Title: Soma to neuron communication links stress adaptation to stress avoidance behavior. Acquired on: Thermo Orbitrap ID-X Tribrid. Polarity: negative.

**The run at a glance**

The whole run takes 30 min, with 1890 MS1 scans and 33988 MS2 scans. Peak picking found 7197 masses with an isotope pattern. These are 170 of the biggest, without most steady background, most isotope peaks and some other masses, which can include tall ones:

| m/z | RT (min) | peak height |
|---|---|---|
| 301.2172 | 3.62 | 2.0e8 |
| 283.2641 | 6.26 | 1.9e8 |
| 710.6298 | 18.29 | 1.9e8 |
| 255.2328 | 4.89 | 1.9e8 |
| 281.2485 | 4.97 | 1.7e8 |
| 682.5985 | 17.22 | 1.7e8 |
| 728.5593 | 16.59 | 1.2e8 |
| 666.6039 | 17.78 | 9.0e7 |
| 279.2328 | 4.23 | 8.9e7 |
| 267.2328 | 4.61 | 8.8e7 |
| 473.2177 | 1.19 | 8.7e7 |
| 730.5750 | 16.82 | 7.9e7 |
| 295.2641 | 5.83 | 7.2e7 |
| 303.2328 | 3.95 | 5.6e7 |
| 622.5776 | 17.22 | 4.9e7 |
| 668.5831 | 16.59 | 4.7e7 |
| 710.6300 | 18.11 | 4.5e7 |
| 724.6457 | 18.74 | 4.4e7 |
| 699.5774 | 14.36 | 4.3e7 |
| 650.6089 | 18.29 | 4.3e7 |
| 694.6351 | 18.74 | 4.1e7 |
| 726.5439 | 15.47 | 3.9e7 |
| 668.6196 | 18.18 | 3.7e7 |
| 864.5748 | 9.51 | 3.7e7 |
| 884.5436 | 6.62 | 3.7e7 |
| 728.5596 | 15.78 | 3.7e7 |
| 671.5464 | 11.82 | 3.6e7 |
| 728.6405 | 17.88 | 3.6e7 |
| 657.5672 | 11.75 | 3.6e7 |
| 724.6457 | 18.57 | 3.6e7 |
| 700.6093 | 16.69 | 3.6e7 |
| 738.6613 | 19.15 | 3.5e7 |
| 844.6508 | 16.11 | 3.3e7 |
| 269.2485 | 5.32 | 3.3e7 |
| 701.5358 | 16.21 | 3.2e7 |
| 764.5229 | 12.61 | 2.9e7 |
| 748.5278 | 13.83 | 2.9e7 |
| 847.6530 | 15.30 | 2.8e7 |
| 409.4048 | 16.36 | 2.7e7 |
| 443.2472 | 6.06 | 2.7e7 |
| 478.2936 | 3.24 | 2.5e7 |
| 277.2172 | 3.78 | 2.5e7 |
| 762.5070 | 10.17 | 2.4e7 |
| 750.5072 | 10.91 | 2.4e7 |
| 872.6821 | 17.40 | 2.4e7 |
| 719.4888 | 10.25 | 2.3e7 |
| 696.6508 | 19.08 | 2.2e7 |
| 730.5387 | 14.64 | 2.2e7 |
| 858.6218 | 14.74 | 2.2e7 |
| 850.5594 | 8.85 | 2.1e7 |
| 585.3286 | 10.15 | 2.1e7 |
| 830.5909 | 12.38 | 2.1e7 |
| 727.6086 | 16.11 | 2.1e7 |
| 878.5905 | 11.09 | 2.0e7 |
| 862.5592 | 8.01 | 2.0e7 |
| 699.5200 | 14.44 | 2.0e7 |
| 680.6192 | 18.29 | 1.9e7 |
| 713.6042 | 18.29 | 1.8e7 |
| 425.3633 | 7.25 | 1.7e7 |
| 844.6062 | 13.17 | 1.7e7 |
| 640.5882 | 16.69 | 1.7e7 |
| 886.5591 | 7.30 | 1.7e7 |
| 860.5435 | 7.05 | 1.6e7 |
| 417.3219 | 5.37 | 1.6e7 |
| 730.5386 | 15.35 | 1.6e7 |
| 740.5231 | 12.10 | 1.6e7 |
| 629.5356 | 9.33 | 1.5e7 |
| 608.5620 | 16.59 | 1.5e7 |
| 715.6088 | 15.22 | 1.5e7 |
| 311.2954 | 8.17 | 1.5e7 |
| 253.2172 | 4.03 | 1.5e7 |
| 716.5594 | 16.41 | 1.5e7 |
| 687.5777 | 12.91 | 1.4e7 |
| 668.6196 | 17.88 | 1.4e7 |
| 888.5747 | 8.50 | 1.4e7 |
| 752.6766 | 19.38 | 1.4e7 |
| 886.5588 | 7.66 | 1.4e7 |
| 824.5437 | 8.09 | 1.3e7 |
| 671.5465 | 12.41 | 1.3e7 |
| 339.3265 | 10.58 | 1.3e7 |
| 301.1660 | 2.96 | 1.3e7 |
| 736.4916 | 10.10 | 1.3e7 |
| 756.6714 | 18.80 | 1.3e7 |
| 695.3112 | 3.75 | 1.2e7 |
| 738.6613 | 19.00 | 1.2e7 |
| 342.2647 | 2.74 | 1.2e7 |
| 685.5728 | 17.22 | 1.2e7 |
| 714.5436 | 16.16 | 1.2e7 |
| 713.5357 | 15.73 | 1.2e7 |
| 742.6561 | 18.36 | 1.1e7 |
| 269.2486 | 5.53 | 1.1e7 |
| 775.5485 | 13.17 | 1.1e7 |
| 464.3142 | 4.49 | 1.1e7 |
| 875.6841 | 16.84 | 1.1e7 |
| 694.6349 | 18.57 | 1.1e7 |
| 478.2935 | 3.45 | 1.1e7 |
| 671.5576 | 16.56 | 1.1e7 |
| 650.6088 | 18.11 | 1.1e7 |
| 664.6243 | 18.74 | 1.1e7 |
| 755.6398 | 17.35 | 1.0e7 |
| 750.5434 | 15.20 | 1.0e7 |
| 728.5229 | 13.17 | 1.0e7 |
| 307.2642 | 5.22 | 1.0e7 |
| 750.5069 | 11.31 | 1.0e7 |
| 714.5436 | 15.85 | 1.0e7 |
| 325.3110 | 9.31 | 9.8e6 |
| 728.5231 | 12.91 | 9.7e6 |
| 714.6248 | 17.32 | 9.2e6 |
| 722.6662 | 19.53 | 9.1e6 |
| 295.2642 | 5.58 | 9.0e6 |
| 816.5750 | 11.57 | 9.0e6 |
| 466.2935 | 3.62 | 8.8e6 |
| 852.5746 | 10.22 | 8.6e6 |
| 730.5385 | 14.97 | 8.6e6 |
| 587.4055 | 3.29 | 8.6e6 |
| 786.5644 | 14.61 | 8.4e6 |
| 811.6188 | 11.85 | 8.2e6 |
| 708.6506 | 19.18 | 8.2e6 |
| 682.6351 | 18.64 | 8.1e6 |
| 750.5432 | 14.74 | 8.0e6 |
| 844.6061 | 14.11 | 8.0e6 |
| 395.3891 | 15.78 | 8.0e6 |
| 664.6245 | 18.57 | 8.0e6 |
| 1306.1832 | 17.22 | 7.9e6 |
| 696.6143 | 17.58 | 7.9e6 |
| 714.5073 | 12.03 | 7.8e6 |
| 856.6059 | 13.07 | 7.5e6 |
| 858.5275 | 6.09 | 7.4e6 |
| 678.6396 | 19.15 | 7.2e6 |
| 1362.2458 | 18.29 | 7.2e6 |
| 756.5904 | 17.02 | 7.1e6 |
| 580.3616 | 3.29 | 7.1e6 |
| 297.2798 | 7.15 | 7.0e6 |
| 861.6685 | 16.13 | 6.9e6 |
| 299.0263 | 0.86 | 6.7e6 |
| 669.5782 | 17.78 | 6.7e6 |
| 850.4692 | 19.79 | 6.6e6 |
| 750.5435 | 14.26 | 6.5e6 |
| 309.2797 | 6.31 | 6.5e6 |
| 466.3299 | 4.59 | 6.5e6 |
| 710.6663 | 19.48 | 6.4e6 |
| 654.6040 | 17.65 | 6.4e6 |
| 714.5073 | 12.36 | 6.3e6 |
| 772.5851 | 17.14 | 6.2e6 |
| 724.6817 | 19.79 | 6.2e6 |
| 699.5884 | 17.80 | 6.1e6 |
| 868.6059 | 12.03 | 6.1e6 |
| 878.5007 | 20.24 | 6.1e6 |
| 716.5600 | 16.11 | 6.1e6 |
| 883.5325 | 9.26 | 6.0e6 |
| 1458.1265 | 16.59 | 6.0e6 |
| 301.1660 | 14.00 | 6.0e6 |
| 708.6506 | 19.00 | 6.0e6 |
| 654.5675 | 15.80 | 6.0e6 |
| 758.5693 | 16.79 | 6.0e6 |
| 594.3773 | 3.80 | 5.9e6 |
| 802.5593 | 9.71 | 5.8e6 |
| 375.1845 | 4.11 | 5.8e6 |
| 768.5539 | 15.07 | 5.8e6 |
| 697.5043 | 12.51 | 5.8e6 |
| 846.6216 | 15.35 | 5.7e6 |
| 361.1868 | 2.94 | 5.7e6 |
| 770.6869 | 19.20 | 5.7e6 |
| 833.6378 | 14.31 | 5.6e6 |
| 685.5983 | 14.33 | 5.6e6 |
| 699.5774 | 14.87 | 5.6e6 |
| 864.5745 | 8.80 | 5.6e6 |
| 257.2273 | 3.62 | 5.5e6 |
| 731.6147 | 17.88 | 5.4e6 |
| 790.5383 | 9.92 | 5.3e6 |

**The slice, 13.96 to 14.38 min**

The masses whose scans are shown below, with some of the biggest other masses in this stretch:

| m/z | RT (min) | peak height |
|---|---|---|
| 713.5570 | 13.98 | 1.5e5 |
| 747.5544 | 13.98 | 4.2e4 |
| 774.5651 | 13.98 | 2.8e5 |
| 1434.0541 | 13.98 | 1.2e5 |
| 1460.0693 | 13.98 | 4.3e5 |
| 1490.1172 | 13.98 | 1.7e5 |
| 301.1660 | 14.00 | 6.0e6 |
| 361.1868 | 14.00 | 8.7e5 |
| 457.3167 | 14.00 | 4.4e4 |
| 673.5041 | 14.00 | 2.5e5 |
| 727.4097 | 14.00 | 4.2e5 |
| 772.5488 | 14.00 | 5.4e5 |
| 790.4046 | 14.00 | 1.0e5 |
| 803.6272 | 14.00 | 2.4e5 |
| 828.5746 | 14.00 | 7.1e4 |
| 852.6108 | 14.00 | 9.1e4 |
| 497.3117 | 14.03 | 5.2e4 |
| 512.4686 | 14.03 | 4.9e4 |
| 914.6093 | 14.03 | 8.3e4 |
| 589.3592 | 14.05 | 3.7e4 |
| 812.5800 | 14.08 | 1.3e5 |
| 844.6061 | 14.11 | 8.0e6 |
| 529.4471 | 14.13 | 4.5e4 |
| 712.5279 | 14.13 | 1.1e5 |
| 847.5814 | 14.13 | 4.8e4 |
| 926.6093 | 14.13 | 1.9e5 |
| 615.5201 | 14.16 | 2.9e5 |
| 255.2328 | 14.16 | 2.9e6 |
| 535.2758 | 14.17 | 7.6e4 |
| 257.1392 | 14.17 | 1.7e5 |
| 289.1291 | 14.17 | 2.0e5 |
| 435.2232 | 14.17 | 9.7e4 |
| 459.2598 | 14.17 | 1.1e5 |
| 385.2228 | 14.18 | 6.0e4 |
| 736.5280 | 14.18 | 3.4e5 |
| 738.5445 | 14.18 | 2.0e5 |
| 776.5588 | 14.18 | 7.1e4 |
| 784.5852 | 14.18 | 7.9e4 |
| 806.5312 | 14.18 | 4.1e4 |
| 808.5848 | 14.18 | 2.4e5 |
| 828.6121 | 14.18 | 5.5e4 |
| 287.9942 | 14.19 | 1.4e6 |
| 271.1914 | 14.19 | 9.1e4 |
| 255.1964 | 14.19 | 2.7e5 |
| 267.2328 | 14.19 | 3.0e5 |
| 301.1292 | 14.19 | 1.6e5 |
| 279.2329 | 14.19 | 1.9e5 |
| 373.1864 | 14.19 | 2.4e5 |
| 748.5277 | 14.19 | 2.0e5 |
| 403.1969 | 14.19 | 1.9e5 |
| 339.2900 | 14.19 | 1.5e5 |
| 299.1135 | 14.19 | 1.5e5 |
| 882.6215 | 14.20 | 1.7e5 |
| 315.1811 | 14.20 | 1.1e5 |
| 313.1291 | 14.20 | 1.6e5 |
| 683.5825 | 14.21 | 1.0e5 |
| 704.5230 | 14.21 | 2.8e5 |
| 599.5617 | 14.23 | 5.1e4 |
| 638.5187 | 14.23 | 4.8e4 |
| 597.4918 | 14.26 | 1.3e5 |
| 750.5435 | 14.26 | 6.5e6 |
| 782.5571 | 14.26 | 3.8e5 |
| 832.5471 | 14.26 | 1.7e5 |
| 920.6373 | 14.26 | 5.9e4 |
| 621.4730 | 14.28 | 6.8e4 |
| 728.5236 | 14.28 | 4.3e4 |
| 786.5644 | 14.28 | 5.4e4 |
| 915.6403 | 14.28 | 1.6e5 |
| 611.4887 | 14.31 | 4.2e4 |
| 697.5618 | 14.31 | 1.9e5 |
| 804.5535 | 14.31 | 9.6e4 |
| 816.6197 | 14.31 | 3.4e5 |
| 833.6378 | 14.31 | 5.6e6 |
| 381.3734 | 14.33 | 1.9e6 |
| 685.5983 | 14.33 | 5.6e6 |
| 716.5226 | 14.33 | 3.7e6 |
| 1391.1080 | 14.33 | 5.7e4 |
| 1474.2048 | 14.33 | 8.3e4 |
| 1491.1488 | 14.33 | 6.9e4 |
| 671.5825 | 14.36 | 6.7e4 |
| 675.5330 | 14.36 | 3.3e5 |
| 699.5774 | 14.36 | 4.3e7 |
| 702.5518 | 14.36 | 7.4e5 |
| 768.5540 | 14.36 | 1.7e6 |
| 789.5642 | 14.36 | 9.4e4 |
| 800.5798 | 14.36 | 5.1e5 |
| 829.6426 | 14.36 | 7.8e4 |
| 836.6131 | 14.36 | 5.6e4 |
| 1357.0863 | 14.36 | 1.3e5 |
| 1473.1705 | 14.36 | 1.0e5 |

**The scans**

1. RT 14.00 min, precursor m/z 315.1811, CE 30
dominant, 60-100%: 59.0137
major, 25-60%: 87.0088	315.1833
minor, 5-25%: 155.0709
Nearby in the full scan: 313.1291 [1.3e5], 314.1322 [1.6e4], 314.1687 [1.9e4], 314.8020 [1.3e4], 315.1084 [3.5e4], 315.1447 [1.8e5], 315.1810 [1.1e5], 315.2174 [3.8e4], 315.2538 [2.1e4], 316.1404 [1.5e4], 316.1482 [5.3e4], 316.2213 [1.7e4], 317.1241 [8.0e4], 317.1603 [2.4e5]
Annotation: The ion is C16H27O6-.

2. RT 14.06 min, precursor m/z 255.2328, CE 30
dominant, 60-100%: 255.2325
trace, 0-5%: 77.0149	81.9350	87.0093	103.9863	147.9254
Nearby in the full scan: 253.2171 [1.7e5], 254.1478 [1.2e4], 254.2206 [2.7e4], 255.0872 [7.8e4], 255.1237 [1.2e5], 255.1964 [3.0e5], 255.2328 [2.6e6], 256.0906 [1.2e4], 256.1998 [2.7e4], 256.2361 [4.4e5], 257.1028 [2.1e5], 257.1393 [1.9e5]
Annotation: Best ion formula, uncertain: C16H31O2-. A better scan would help confirm this.

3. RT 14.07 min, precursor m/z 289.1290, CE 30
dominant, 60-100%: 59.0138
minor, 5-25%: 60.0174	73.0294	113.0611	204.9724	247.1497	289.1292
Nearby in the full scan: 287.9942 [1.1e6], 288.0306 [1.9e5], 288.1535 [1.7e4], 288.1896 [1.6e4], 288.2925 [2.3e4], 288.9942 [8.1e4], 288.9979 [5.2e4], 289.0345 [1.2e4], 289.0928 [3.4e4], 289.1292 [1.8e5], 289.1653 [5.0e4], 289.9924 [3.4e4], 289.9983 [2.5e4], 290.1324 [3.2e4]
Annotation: Best ion formula, uncertain: C13H21O7-. The spectrum may be mixed.

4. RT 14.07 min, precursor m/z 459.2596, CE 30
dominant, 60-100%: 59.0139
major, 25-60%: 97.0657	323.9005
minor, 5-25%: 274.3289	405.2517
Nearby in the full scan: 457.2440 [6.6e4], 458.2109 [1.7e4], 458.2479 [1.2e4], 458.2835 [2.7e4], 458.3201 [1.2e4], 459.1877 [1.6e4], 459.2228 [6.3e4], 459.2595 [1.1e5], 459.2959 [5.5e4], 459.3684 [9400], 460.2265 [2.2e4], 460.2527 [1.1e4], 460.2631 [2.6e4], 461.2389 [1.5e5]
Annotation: Best ion formula, uncertain: C23H39O9-. The spectrum may be mixed.

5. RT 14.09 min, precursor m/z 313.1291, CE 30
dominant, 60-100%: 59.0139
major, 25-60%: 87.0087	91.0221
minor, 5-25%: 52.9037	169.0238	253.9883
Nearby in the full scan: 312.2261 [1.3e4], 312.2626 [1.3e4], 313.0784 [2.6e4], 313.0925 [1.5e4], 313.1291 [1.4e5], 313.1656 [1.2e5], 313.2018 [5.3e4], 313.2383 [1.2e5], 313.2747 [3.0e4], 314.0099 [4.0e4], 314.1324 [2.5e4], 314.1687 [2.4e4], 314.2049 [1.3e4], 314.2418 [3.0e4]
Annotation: Best ion formula, uncertain: C15H21O7-. A better scan would help confirm this. The spectrum may be mixed.

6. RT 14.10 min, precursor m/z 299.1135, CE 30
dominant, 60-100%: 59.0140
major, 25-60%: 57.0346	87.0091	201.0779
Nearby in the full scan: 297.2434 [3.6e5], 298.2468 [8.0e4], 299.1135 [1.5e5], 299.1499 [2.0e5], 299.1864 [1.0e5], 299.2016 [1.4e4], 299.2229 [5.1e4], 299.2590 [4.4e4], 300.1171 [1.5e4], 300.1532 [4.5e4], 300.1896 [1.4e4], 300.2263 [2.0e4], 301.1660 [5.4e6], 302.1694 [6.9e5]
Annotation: The ion is C14H19O7-. A better scan would help confirm this. The spectrum may be mixed.

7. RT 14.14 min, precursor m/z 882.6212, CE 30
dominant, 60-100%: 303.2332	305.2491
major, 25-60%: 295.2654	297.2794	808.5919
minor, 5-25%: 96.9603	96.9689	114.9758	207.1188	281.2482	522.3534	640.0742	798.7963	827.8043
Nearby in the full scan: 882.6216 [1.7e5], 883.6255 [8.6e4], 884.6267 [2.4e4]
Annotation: Ion C49H89NO10P-, likely [M+CH3COO]- of C47H86NO8P; structure open.

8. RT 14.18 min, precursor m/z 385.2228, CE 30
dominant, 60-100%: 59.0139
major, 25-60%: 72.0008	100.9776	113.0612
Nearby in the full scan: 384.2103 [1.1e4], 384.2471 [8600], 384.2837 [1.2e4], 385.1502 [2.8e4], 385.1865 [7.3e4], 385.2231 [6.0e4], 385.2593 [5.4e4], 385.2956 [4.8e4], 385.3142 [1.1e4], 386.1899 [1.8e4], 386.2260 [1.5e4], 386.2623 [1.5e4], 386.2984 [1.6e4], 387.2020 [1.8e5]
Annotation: Best ion formula, uncertain: C20H33O7-. A better scan would help confirm this. The spectrum may be mixed.

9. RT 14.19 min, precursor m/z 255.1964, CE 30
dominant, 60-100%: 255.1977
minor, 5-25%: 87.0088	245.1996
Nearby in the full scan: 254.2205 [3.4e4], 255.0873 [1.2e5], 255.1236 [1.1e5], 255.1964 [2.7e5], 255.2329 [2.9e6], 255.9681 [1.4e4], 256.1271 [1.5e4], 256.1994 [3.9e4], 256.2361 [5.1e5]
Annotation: The ion is C15H27O3-. A better scan would help confirm this. The spectrum may be mixed.

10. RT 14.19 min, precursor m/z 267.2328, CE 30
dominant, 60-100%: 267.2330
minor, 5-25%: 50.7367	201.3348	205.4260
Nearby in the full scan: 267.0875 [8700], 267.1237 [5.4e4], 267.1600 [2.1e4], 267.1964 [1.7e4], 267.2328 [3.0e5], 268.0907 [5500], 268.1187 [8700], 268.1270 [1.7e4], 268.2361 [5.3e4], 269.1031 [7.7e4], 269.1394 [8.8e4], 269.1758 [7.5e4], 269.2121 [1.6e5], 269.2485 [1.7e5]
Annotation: Best ion formula, uncertain: C17H31O2-. May be an in-source fragment.

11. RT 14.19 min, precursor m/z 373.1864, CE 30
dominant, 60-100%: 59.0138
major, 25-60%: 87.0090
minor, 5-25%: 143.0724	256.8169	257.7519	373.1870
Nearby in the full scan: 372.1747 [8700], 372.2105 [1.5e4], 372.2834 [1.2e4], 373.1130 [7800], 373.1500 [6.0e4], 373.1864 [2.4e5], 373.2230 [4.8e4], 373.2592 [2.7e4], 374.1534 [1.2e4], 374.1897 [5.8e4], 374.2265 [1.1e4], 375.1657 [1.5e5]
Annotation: Best ion formula, uncertain: C18H29O8-.

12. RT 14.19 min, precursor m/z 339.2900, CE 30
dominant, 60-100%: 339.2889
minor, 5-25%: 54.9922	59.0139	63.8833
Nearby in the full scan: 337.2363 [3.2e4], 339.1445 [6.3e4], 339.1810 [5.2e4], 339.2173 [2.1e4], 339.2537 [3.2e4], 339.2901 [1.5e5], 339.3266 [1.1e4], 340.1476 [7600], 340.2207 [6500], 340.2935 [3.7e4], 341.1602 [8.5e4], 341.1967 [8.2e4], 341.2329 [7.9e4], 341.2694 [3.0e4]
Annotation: Best ion formula, uncertain: C21H39O3-. The spectrum may be mixed.

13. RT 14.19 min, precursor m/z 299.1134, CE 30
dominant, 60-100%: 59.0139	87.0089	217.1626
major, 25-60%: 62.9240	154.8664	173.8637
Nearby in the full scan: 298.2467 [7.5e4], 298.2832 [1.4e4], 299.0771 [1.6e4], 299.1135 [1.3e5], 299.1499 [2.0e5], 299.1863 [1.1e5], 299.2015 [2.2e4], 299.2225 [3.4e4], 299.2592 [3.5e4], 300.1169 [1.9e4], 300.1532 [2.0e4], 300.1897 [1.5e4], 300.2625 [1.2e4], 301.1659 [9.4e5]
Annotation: Best ion formula, uncertain: C14H19O7-. The spectrum may be mixed.

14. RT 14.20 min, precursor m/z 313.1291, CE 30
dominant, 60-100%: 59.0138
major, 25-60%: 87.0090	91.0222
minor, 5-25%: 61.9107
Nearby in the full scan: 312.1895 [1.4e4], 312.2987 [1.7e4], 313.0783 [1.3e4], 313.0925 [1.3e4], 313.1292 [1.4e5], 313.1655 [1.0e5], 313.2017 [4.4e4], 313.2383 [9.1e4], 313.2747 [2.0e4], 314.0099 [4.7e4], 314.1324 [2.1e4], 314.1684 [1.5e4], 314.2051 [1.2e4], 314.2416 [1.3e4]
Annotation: Best ion formula, uncertain: C15H21O7-. A better scan would help confirm this. The spectrum may be mixed.

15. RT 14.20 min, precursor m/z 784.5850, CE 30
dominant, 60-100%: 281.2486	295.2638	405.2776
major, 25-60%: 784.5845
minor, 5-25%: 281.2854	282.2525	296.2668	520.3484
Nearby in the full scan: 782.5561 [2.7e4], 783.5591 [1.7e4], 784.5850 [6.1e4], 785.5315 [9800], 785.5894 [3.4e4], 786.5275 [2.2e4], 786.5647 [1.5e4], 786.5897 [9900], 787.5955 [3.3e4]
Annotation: Best ion formula, uncertain: C44H83NO8P-.

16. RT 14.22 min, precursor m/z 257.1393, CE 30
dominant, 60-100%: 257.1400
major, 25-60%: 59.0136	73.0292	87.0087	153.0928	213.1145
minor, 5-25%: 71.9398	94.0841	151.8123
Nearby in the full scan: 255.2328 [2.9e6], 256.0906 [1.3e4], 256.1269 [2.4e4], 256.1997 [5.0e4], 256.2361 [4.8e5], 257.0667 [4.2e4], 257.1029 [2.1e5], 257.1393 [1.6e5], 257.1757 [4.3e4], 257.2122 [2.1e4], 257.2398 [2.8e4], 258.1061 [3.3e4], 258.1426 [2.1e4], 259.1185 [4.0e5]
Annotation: Best ion formula, uncertain: C13H21O5-. The spectrum may be mixed.

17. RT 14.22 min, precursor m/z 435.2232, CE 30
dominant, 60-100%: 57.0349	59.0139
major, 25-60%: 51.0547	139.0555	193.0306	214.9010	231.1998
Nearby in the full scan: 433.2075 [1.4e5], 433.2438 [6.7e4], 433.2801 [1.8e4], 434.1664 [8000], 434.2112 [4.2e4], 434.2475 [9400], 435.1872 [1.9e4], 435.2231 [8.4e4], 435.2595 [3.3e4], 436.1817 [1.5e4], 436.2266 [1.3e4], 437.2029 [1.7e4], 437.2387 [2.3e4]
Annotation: Best ion formula, uncertain: C20H35O10-. A better scan would help confirm this.

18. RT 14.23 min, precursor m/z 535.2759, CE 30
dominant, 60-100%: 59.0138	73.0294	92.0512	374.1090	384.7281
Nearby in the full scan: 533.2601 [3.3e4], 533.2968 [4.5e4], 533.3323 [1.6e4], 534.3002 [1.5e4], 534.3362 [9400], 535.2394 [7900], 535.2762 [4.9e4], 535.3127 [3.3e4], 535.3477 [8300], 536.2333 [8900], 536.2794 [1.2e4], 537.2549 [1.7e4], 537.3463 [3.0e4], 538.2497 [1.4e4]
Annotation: Best ion formula, uncertain: C25H43O12-. Another ion of the same compound would help confirm this. Much of the strong signal is not assigned to this ion.

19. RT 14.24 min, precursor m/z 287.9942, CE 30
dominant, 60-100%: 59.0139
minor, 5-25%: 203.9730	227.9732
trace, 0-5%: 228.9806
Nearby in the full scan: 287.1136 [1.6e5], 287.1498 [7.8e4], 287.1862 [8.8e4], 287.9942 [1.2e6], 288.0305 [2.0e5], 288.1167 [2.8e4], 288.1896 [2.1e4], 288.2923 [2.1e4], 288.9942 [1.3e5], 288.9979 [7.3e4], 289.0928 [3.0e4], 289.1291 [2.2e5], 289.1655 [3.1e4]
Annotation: Precursor loses C2H4O2 to 227.9732. Formula candidates: C8H8N3O5P2- 0.56. The first would be C8H9N3O5P2 as [M-H]-. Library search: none.

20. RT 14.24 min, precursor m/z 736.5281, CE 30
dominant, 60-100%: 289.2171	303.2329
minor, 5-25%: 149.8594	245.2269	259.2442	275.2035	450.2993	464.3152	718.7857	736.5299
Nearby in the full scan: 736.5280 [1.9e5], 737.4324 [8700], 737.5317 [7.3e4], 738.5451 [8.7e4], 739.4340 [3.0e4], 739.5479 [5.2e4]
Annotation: Ion C42H75NO7P-, likely [M-H]- of C42H76NO7P; structure open.

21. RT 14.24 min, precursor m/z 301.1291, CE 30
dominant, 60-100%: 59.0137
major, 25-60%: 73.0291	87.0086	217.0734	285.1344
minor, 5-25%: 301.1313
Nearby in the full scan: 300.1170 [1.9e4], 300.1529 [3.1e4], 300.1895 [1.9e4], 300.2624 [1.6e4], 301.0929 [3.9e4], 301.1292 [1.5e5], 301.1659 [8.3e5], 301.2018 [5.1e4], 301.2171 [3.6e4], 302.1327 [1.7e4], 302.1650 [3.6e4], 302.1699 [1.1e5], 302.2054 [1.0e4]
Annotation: Best ion formula, uncertain: C14H21O7-. The spectrum may be mixed.

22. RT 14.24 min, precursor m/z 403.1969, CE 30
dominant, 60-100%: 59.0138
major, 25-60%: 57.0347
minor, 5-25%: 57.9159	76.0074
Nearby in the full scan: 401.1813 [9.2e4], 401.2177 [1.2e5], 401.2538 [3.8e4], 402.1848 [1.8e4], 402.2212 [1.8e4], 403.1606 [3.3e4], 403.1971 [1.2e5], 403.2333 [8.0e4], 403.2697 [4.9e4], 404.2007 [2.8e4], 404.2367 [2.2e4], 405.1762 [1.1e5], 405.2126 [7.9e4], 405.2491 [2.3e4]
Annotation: Best ion formula, uncertain: C19H31O9-. The spectrum may be mixed.

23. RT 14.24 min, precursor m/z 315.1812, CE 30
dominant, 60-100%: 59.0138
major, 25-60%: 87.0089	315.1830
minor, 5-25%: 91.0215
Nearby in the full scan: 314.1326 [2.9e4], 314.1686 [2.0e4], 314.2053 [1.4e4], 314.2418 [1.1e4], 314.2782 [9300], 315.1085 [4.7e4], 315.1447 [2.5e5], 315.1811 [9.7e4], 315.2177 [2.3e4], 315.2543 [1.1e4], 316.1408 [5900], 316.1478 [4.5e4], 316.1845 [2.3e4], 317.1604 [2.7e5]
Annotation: The ion is C16H27O6-. A better scan would help confirm this. The spectrum may be mixed.

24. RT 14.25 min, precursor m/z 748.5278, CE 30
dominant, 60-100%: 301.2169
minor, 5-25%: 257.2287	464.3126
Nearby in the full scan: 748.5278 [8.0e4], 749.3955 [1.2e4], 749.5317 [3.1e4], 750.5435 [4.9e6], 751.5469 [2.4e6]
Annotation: Ion C43H75NO7P-, likely [M-H]- of C43H76NO7P; structure open.

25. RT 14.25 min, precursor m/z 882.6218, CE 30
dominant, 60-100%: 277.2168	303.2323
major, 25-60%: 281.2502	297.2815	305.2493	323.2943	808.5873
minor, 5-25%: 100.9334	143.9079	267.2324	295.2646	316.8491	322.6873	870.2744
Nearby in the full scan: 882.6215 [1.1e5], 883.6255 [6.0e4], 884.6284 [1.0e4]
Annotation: phosphatidylcholine; PC 39:4; C47H86NO8P; [M+CH3COO]-.

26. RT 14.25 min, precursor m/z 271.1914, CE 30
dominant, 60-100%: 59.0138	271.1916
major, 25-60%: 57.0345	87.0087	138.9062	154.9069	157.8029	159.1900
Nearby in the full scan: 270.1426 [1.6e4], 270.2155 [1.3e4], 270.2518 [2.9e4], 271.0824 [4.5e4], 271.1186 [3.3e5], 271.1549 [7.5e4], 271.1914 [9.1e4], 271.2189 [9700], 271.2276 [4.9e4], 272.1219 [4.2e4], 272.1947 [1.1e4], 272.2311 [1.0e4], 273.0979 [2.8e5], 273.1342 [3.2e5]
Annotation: Best ion formula, uncertain: C15H27O4-. The spectrum may be mixed.

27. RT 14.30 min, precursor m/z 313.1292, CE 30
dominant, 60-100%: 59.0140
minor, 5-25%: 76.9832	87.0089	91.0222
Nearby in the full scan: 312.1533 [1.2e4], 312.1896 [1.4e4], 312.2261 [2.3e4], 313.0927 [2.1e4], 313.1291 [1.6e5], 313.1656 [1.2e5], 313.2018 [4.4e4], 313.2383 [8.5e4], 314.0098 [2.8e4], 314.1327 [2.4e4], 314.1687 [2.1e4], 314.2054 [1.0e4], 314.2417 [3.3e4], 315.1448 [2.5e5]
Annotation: Best ion formula, uncertain: C15H21O7-. A better scan would help confirm this. The spectrum may be mixed.

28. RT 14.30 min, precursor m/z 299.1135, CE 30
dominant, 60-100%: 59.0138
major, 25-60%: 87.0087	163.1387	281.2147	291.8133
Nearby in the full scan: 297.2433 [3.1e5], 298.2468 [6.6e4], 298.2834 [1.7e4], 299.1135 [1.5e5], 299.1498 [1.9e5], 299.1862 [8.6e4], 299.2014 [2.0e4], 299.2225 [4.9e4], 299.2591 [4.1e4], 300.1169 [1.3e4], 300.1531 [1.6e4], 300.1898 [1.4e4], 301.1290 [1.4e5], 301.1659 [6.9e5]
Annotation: Best ion formula, uncertain: C14H19O7-. The spectrum may be mixed.

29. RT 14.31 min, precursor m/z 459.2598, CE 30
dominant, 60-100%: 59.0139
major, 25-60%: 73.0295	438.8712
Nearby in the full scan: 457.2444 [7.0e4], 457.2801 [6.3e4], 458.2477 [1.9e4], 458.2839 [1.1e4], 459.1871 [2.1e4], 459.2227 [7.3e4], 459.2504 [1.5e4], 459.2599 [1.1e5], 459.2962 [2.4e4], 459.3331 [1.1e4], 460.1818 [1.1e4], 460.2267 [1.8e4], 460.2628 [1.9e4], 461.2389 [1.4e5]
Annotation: Best ion formula, uncertain: C23H39O9-. A better scan would help confirm this. The spectrum may be mixed.

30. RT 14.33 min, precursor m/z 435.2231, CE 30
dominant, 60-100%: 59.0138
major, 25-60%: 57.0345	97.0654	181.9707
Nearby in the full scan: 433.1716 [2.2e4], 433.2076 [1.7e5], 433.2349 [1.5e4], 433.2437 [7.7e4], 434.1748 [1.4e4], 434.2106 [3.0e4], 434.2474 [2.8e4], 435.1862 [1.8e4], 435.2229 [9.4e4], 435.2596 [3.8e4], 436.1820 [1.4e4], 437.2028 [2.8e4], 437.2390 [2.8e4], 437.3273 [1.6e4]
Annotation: Best ion formula, uncertain: C20H35O10-. A better scan would help confirm this.

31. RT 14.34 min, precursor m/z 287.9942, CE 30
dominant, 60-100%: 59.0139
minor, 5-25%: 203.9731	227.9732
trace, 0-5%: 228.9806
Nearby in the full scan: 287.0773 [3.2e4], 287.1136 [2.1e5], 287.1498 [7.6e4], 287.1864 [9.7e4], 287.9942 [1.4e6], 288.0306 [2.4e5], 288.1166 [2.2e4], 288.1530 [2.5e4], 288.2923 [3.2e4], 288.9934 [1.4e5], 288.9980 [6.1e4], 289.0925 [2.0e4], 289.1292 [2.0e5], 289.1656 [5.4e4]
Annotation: Precursor loses C2H4O2 to 227.9732. Formula candidates: C8H8N3O5P2- 0.71; C6H11NO8PS- 0.16. The first would be C8H9N3O5P2 as [M-H]-. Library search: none.

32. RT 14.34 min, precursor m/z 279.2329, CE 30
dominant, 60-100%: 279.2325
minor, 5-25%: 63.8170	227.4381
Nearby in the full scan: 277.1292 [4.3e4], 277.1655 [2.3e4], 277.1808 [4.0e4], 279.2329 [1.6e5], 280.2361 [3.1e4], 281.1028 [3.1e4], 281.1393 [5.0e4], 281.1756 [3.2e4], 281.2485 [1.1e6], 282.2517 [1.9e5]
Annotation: Best ion formula, uncertain: C18H31O2-. A better scan would help confirm this.

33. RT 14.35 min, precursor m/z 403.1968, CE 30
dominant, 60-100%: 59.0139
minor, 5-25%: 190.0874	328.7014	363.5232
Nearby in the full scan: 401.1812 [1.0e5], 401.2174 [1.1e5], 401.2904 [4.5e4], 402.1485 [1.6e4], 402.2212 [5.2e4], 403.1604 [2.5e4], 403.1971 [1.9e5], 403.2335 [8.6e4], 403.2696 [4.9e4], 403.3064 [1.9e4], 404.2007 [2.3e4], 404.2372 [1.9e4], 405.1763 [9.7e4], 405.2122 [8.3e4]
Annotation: Best ion formula, uncertain: C19H31O9-.

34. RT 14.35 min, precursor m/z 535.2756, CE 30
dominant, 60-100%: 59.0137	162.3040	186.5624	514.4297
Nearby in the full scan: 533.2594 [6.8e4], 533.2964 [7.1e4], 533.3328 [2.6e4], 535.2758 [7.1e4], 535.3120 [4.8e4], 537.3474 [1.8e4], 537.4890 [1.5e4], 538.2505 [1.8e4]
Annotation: Best ion formula, uncertain: C25H43O12-. Another ion of the same compound would help confirm this. Much of the strong signal is not assigned to this ion.

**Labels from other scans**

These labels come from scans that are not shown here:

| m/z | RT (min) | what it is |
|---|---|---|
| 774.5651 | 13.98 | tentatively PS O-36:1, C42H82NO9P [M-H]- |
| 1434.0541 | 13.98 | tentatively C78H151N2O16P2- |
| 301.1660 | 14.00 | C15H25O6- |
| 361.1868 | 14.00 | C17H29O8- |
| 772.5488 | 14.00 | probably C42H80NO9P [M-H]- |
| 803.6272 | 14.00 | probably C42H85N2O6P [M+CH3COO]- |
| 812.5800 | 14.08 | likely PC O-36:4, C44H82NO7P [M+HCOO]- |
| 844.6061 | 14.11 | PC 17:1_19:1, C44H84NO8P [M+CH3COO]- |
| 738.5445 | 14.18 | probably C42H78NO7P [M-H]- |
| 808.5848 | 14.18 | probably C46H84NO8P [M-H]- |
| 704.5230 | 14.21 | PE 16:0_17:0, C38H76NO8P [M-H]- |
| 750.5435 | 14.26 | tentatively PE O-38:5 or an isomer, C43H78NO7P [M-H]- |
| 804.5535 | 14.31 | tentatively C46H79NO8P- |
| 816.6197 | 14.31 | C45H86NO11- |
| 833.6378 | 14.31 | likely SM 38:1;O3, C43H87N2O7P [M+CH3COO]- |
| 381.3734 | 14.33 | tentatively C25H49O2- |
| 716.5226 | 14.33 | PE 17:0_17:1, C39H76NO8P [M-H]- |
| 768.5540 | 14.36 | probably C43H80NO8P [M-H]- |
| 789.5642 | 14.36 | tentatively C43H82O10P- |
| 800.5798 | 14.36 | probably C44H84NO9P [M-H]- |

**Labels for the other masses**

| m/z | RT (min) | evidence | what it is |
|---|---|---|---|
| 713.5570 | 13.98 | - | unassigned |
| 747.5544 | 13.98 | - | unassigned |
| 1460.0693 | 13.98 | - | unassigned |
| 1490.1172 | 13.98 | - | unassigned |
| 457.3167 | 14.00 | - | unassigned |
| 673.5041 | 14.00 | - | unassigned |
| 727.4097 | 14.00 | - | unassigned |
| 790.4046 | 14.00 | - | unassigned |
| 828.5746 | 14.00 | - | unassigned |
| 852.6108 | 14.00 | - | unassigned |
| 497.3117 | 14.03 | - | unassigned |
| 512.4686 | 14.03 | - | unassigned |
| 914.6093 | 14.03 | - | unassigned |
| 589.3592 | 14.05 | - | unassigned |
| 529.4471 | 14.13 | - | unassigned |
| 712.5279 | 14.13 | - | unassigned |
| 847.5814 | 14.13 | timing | probably [M+NO3]- of the molecule that gives 844.6061 (PC 17:1_19:1) |
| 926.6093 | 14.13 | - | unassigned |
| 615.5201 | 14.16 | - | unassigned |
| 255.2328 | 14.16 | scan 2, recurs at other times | tentatively C16H31O2- (perhaps background, or a peak's tail) |
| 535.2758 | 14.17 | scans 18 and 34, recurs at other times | tentatively C25H43O12- (the spectrum may be mixed) (perhaps background, or a peak's tail) |
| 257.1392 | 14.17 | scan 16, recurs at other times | tentatively C13H21O5- (the spectrum may be mixed) (perhaps background, or a peak's tail) |
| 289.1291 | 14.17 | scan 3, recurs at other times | tentatively C13H21O7- (the spectrum may be mixed) (perhaps background, or a peak's tail) |
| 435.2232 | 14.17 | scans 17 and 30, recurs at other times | tentatively C20H35O10- (perhaps background, or a peak's tail) |
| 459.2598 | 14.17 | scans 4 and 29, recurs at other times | tentatively C23H39O9- (the spectrum may be mixed) (perhaps background, or a peak's tail) |
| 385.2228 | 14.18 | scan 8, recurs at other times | tentatively C20H33O7- (the spectrum may be mixed) (perhaps background, or a peak's tail) |
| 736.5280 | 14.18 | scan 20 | probably C42H76NO7P [M-H]- |
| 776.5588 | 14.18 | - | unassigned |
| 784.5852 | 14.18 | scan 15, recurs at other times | tentatively C44H83NO8P- (perhaps background, or a peak's tail) |
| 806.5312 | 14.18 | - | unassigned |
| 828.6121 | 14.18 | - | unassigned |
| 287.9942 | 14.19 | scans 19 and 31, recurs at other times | unassigned (perhaps background, or a peak's tail) |
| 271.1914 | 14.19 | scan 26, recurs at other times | tentatively C15H27O4- (the spectrum may be mixed) (perhaps background, or a peak's tail) |
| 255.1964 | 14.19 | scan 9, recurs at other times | probably C15H27O3- (the spectrum may be mixed) (perhaps background, or a peak's tail) |
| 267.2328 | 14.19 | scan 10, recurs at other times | tentatively C17H31O2- (perhaps background, or a peak's tail) |
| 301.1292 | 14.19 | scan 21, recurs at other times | tentatively C14H21O7- (the spectrum may be mixed) (perhaps background, or a peak's tail) |
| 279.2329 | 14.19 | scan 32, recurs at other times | tentatively C18H31O2- (perhaps background, or a peak's tail) |
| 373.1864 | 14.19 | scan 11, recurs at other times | tentatively C18H29O8- (perhaps background, or a peak's tail) |
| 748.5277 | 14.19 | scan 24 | probably C43H76NO7P [M-H]- |
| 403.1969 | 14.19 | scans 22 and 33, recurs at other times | tentatively C19H31O9- (the spectrum may be mixed) (perhaps background, or a peak's tail) |
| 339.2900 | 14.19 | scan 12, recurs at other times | tentatively C21H39O3- (the spectrum may be mixed) (perhaps background, or a peak's tail) |
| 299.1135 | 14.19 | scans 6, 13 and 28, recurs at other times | probably C14H19O7- (the spectrum may be mixed) (perhaps background, or a peak's tail) |
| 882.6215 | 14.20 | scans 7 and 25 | PC 39:4, C47H86NO8P [M+CH3COO]- |
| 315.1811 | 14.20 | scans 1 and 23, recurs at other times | C16H27O6- (perhaps background, or a peak's tail) |
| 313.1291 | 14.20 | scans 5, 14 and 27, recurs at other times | tentatively C15H21O7- (the spectrum may be mixed) (perhaps background, or a peak's tail) |
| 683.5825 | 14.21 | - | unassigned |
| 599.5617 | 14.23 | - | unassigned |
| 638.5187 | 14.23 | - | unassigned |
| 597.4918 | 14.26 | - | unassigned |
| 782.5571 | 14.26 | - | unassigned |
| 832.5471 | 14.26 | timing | probably [M-H+CH3COONa]- of the molecule that gives 750.5435 (tentatively PE O-38:5 or an isomer) |
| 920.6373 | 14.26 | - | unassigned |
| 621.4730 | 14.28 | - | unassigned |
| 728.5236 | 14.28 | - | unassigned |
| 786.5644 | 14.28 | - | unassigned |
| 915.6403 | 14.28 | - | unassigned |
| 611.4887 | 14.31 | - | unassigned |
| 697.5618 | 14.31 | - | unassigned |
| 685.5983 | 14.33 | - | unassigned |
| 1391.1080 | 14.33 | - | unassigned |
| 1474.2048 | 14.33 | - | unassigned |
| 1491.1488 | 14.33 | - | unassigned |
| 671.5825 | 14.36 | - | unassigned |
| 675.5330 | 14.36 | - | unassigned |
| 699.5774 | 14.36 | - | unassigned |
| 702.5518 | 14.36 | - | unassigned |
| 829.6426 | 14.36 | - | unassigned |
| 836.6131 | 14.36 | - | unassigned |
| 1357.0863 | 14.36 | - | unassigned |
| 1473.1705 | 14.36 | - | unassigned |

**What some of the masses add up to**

- At 14.11 min, 2 masses probably come from one molecule, PC 17:1_19:1 (C44H84NO8P): 844.6061 [M+CH3COO]- and 847.5814 [M+NO3]-.
- At 14.26 min, 2 masses probably come from one molecule, tentatively PE O-38:5 or an isomer (C43H78NO7P): 750.5435 [M-H]- and 832.5471 [M-H+CH3COONa]-.